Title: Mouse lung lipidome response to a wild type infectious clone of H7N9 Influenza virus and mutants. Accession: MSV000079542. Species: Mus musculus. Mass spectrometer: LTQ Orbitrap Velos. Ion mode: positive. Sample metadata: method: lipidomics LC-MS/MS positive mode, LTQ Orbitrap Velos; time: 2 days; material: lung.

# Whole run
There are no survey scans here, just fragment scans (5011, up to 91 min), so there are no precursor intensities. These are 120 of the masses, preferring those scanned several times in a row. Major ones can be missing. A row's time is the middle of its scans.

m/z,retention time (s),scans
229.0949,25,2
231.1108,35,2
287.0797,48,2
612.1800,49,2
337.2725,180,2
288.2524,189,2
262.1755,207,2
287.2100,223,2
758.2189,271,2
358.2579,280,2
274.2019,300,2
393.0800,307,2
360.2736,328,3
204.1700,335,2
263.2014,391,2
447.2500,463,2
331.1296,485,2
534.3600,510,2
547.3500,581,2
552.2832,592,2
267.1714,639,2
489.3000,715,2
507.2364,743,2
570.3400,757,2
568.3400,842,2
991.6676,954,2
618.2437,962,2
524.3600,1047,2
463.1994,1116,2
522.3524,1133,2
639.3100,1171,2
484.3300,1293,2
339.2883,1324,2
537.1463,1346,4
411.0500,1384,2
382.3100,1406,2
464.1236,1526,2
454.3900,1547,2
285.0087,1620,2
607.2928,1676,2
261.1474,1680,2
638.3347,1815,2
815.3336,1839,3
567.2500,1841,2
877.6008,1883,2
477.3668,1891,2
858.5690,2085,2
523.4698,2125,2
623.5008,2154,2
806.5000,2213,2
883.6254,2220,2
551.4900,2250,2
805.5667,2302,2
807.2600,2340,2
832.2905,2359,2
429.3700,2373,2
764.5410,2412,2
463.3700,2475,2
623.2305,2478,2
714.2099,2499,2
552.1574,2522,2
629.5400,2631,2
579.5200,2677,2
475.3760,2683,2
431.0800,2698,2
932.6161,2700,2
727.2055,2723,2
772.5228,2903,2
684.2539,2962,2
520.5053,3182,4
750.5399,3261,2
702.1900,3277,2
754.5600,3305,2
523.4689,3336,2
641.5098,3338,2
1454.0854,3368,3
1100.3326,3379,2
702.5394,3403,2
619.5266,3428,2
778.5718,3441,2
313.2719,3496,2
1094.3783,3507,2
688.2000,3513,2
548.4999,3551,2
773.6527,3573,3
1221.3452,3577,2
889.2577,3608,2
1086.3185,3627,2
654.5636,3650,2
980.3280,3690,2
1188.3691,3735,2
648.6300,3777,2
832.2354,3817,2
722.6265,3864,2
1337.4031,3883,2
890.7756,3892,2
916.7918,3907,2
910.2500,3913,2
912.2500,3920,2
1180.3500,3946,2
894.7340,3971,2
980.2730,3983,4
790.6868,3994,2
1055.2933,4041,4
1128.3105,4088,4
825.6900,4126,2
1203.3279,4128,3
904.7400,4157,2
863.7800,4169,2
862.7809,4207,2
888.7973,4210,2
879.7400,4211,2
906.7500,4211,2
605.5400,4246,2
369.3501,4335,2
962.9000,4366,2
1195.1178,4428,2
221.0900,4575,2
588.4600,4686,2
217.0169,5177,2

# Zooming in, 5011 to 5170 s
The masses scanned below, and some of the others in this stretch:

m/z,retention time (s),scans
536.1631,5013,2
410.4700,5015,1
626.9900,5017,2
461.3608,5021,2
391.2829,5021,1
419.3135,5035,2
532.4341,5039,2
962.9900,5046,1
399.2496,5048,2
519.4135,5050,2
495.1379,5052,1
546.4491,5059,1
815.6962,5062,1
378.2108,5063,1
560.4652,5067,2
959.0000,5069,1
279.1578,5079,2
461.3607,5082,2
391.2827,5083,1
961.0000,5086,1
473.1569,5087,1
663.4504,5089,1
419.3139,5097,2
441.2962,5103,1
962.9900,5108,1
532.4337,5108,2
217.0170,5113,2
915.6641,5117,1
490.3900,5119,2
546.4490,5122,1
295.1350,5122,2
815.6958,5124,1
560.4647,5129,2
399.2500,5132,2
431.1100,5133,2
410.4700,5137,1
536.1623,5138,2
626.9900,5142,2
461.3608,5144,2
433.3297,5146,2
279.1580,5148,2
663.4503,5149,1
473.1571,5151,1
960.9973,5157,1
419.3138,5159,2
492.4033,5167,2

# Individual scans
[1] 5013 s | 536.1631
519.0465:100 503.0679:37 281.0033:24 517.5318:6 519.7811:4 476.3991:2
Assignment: Likely siloxane background ion. A better scan would help confirm this.

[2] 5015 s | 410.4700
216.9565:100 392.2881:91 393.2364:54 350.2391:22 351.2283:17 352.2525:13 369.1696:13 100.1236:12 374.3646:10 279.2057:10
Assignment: Ion formula probably C28H60N+.

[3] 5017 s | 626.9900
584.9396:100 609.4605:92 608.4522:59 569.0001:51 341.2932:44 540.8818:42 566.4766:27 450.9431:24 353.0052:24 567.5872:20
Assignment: Likely inorganic or metal-containing ion. A better scan would help confirm this.

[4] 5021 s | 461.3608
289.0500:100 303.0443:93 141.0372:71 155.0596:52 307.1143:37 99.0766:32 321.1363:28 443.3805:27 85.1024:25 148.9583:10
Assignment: Ion formula C29H49O4+; adduct and structure open. A better scan would help confirm this. Much of the strong signal is not assigned to this ion.

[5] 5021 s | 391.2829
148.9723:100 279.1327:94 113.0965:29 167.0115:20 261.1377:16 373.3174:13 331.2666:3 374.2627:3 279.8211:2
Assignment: Ion formula probably C24H39O4+. This ion alone may not settle the call. Much of the strong signal is not assigned to this ion.

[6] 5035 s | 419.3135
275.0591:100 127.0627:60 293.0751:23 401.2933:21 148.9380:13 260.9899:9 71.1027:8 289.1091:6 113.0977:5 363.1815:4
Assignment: Ion formula C26H43O4+; adduct and structure open. A better scan would help confirm this. Much of the strong signal is not assigned to this ion.

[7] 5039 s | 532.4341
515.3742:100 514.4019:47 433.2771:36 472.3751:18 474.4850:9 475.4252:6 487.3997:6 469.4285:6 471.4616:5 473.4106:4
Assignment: Ion formula probably C33H58NO4+. A better scan would help confirm this.

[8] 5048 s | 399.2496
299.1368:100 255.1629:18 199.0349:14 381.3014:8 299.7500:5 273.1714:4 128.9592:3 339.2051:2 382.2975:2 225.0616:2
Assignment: Ion formula C18H40O7P+; adduct and structure open. A better scan would help confirm this. Much of the strong signal is not assigned to this ion.

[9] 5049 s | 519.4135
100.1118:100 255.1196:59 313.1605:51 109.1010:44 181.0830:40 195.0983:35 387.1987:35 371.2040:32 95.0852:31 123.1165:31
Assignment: Small ions: 123.1165 C9H15+, 109.1010 C8H13+, 100.1118 C6H14N+, 95.0852 C7H11+.

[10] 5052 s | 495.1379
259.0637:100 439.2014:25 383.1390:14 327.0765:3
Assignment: Ranked ion formulas (unconfirmed): C20H28N2NaO9S+ 0.15.

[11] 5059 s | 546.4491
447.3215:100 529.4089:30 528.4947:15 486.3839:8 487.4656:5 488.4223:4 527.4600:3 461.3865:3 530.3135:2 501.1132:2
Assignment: Ion formula probably C34H60NO4+. A better scan would help confirm this. Much of the strong signal is not assigned to this ion.

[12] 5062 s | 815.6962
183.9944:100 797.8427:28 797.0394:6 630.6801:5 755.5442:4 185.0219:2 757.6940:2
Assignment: Ion formula probably C47H96N2O6P+.

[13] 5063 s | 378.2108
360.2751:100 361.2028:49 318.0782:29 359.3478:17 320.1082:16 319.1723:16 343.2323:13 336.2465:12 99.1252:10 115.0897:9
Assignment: Unassigned.

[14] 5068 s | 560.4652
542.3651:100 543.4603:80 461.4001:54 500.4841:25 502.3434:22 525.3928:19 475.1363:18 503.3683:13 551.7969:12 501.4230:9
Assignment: Ion formula probably C35H62NO4+. A better scan would help confirm this.

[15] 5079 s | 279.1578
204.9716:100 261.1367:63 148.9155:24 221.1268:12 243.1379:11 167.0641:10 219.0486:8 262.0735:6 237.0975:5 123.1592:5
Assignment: Ion formula probably C16H23O4+. Much of the strong signal is not assigned to this ion.

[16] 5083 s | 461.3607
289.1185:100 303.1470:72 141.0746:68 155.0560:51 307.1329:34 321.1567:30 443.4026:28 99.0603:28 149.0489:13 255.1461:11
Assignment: Ion formula C29H49O4+; adduct and structure open. A better scan would help confirm this. Much of the strong signal is not assigned to this ion.

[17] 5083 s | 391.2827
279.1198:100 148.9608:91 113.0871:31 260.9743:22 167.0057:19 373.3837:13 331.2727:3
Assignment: Ion formula probably C24H39O4+. A better scan would help confirm this. Much of the strong signal is not assigned to this ion.

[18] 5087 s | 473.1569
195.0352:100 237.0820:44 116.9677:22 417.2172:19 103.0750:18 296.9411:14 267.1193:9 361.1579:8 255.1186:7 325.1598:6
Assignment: Small ions: 103.0750 C5H11O2+.

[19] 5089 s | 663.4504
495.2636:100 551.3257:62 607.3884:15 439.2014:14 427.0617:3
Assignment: [M+H]+ of C42H63O4P, probably Tris(2,4-di-tert-butylphenyl)phosphate, CC(C)(C)c1ccc(OP(=O)(Oc2ccc(C(C)(C)C)cc2C(C)(C)C)Oc2ccc(C(C)(C)C)cc2C(C)(C)C)c(C(C)(C)C)c1. Class: Organic phosphoric acids and derivatives.
Fragment ions: 439.2014: C26H32O4P+ | 495.2636: C30H40O4P+ | 551.3257: C34H48O4P+ | 607.3884: C38H56O4P+ (loss of C4H8)
Structure candidates for C42H63O4P [M+H]+, most likely first: Tris(2,4-di-tert-butylphenyl)phosphate, CC(C)(C)c1ccc(OP(=O)(Oc2ccc(C(C)(C)C)cc2C(C)(C)C)Oc2ccc(C(C)(C)C)cc2C(C)(C)C)c(C(C)(C)C)c1, p=0.80 | tris(3,5-ditert-butylphenyl) phosphate, CC(C)(C)c1cc(OP(=O)(Oc2cc(C(C)(C)C)cc(C(C)(C)C)c2)Oc2cc(C(C)(C)C)cc(C(C)(C)C)c2)cc(C(C)(C)C)c1, p=0.04 | other, p=0.16

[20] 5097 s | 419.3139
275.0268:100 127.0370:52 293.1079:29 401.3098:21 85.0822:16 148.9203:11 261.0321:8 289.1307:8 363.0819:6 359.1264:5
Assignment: Ion formula probably C26H43O4+. Much of the strong signal is not assigned to this ion.

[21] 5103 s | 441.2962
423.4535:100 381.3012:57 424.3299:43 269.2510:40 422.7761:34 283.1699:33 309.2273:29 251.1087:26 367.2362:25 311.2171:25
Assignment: Ion formula probably C26H42NaO4+. This ion alone may not settle the call.

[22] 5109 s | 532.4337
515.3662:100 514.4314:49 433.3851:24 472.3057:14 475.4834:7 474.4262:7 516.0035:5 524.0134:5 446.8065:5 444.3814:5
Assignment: Ion formula probably C33H58NO4+. Much of the strong signal is not assigned to this ion.

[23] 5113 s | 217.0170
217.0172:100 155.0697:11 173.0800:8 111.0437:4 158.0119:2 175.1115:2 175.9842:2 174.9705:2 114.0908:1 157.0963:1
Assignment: Precursor loses C3H6 to 174.9705. Small ions: 111.0437 C6H7O2+.

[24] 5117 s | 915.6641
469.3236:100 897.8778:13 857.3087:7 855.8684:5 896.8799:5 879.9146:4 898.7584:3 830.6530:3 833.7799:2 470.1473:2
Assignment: Ion formula probably C56H92NaO8+. A better scan would help confirm this. Much of the strong signal is not assigned to this ion.

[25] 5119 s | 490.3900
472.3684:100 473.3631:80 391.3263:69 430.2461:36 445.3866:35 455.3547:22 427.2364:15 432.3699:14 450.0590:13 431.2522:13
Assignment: Precursor loses NH3 to 473.3631, H2O + NH3 to 455.3547.

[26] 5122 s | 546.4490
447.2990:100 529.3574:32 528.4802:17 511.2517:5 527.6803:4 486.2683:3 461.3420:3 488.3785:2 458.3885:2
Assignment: Ion formula probably C34H60NO4+. A better scan would help confirm this. Much of the strong signal is not assigned to this ion.

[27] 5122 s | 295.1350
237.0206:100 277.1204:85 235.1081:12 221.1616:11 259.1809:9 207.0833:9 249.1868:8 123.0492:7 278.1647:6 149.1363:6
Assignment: Likely siloxane background ion. A better scan would help confirm this.

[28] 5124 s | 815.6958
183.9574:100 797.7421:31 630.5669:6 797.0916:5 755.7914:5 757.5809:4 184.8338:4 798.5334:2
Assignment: Ion formula probably C47H96N2O6P+.

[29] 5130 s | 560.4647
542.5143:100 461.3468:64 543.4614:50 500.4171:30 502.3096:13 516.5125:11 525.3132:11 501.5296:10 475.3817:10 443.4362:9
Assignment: Ion formula probably C35H62NO4+. A better scan would help confirm this.

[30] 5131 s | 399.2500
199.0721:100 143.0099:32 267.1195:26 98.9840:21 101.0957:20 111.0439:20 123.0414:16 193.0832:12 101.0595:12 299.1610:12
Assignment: Likely Tri(butoxyethyl)phosphate, CCCCOCCOP(=O)(OCCOCCCC)OCCOCCCC or a close isomer (C18H39O7P, [M+H]+). Class: Organic phosphoric acids and derivatives.
Fragment ions: 98.9840: H4O4P+ | 101.0595: C5H9O2+ | 101.0957: C6H13O+ | 111.0439: C6H7O2+ | 143.0099: C2H8O5P+ | 199.0721: C6H16O5P+ | 299.1610: C12H28O6P+
Structure candidates for C18H39O7P [M+H]+, most likely first: Tri(butoxyethyl)phosphate, CCCCOCCOP(=O)(OCCOCCCC)OCCOCCCC, p=0.40 | other, p=0.60

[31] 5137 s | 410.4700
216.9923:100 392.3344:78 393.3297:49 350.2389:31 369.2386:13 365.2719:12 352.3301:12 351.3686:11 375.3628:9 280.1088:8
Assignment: Ion formula probably C28H60N+. Much of the strong signal is not assigned to this ion.

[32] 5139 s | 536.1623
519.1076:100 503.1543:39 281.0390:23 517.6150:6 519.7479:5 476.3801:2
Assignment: Likely siloxane background ion. A better scan would help confirm this.

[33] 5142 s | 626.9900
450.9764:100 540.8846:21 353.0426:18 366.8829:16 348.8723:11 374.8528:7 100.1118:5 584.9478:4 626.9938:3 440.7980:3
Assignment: Likely inorganic or metal-containing ion.

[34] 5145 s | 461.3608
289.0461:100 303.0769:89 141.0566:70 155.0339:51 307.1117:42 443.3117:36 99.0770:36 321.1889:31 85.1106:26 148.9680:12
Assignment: Ion formula C29H49O4+; adduct and structure open. A better scan would help confirm this. Much of the strong signal is not assigned to this ion.

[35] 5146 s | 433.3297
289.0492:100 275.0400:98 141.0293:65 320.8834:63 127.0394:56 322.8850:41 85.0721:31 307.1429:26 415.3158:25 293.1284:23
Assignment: Small ions: 141.0293 C5H5N2O3+, 127.0394 C6H7O3+.

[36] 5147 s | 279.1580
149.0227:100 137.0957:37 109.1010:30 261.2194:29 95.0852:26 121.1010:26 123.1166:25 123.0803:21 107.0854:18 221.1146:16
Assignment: C16H23O4+; most likely C16H22O4 as [M+H]+. No structure assigned.
Fragment ions: 95.0852: C7H11+ | 107.0854: C8H11+ | 109.1010: C8H13+ | 121.1010: C9H13+ | 123.0803: C8H11O+ | 123.1166: C9H15+ | 137.0957: C9H13O+ | 149.0227: C8H5O3+
Structure candidates for C16H22O4 [M+H]+, most likely first: Dibutyl phthalate, CCCCOC(=O)c1ccccc1C(=O)OCCCC, p=0.12 | other, p=0.88

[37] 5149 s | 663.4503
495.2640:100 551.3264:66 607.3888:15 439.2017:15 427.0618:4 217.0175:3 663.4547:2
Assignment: [M+H]+ of C42H63O4P, probably Tris(2,4-di-tert-butylphenyl)phosphate, CC(C)(C)c1ccc(OP(=O)(Oc2ccc(C(C)(C)C)cc2C(C)(C)C)Oc2ccc(C(C)(C)C)cc2C(C)(C)C)c(C(C)(C)C)c1. Class: Organic phosphoric acids and derivatives.
Fragment ions: 439.2017: C26H32O4P+ | 495.2640: C30H40O4P+ | 551.3264: C34H48O4P+ | 607.3888: C38H56O4P+ (loss of C4H8) | 663.4547: C42H64O4P+ precursor
Structure candidates for C42H63O4P [M+H]+, most likely first: Tris(2,4-di-tert-butylphenyl)phosphate, CC(C)(C)c1ccc(OP(=O)(Oc2ccc(C(C)(C)C)cc2C(C)(C)C)Oc2ccc(C(C)(C)C)cc2C(C)(C)C)c(C(C)(C)C)c1, p=0.80 | tris(3,5-ditert-butylphenyl) phosphate, CC(C)(C)c1cc(OP(=O)(Oc2cc(C(C)(C)C)cc(C(C)(C)C)c2)Oc2cc(C(C)(C)C)cc(C(C)(C)C)c2)cc(C(C)(C)C)c1, p=0.04 | other, p=0.16

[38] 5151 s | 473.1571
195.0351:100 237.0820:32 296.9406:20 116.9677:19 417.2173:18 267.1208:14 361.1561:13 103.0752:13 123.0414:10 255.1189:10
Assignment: Small ions: 103.0752 C5H11O2+.

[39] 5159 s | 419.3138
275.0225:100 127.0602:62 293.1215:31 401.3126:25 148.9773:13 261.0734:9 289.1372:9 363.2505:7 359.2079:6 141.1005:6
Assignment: Ion formula probably C26H43O4+. A better scan would help confirm this. Much of the strong signal is not assigned to this ion.

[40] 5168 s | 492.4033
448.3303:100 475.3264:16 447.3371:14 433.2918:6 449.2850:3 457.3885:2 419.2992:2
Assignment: Ion formula probably C30H54NO4+. A better scan would help confirm this. Much of the strong signal is not assigned to this ion.

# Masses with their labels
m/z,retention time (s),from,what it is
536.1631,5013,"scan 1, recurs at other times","probably a siloxane background ion (perhaps background, or a peak's tail)"
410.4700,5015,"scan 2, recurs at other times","tentatively C28H60N+ (perhaps background, or a peak's tail)"
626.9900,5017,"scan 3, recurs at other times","probably an inorganic or metal-containing ion (perhaps background, or a peak's tail)"
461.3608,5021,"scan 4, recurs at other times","probably C29H49O4+ (the spectrum may be mixed) (perhaps background, or a peak's tail)"
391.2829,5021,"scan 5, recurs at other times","tentatively C24H39O4+ (the spectrum may be mixed) (perhaps background, or a peak's tail)"
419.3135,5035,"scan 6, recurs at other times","probably C26H43O4+ (the spectrum may be mixed) (perhaps background, or a peak's tail)"
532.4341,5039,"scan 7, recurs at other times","tentatively C33H58NO4+ (perhaps background, or a peak's tail)"
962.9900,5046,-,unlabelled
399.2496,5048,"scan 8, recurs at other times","probably C18H40O7P+ (the spectrum may be mixed) (perhaps background, or a peak's tail)"
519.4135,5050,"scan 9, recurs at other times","unlabelled (perhaps background, or a peak's tail)"
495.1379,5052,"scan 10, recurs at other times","unlabelled (perhaps background, or a peak's tail)"
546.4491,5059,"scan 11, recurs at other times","tentatively C34H60NO4+ (the spectrum may be mixed) (perhaps background, or a peak's tail)"
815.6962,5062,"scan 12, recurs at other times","tentatively C47H96N2O6P+ (perhaps background, or a peak's tail)"
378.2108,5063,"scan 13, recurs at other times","unlabelled (perhaps background, or a peak's tail)"
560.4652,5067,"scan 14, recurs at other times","tentatively C35H62NO4+ (perhaps background, or a peak's tail)"
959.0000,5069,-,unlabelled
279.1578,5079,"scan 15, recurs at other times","tentatively C16H23O4+ (the spectrum may be mixed) (perhaps background, or a peak's tail)"
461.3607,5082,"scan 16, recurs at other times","probably C29H49O4+ (the spectrum may be mixed) (perhaps background, or a peak's tail)"
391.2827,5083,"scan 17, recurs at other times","tentatively C24H39O4+ (the spectrum may be mixed) (perhaps background, or a peak's tail)"
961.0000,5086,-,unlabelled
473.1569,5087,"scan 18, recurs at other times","unlabelled (perhaps background, or a peak's tail)"
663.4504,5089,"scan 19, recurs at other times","likely Tris(2,4-di-tert-butylphenyl)phosphate, C42H63O4P [M+H]+, usually a lab contaminant (perhaps background, or a peak's tail)"
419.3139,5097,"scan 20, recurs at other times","tentatively C26H43O4+ (the spectrum may be mixed) (perhaps background, or a peak's tail)"
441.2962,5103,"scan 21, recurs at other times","tentatively C26H42NaO4+ (perhaps background, or a peak's tail)"
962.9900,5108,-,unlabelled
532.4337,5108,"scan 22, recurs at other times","tentatively C33H58NO4+ (the spectrum may be mixed) (perhaps background, or a peak's tail)"
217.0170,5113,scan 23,unlabelled
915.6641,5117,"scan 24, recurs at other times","tentatively C56H92NaO8+ (the spectrum may be mixed) (perhaps background, or a peak's tail)"
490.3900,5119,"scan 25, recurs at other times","unlabelled (perhaps background, or a peak's tail)"
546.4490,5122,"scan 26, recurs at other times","tentatively C34H60NO4+ (the spectrum may be mixed) (perhaps background, or a peak's tail)"
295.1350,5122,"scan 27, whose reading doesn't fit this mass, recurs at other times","unlabelled (perhaps background, or a peak's tail)"
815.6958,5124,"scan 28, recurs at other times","tentatively C47H96N2O6P+ (perhaps background, or a peak's tail)"
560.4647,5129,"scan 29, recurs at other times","tentatively C35H62NO4+ (perhaps background, or a peak's tail)"
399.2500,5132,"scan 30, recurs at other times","likely Tri(butoxyethyl)phosphate or an isomer, C18H39O7P [M+H]+, usually a lab contaminant (perhaps background, or a peak's tail)"
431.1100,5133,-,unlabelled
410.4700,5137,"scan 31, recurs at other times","tentatively C28H60N+ (the spectrum may be mixed) (perhaps background, or a peak's tail)"
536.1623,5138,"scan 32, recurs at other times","probably a siloxane background ion (perhaps background, or a peak's tail)"
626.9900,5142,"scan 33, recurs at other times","probably an inorganic or metal-containing ion (perhaps background, or a peak's tail)"
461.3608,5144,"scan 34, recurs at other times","probably C29H49O4+ (the spectrum may be mixed) (perhaps background, or a peak's tail)"
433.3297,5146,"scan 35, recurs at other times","unlabelled (perhaps background, or a peak's tail)"
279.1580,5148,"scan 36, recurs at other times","probably C16H22O4 [M+H]+ (perhaps background, or a peak's tail)"
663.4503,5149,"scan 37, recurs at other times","likely Tris(2,4-di-tert-butylphenyl)phosphate, C42H63O4P [M+H]+, usually a lab contaminant (perhaps background, or a peak's tail)"
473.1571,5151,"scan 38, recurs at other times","unlabelled (perhaps background, or a peak's tail)"
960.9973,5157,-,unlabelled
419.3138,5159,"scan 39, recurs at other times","tentatively C26H43O4+ (the spectrum may be mixed) (perhaps background, or a peak's tail)"
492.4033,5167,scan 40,tentatively C30H54NO4+ (the spectrum may be mixed)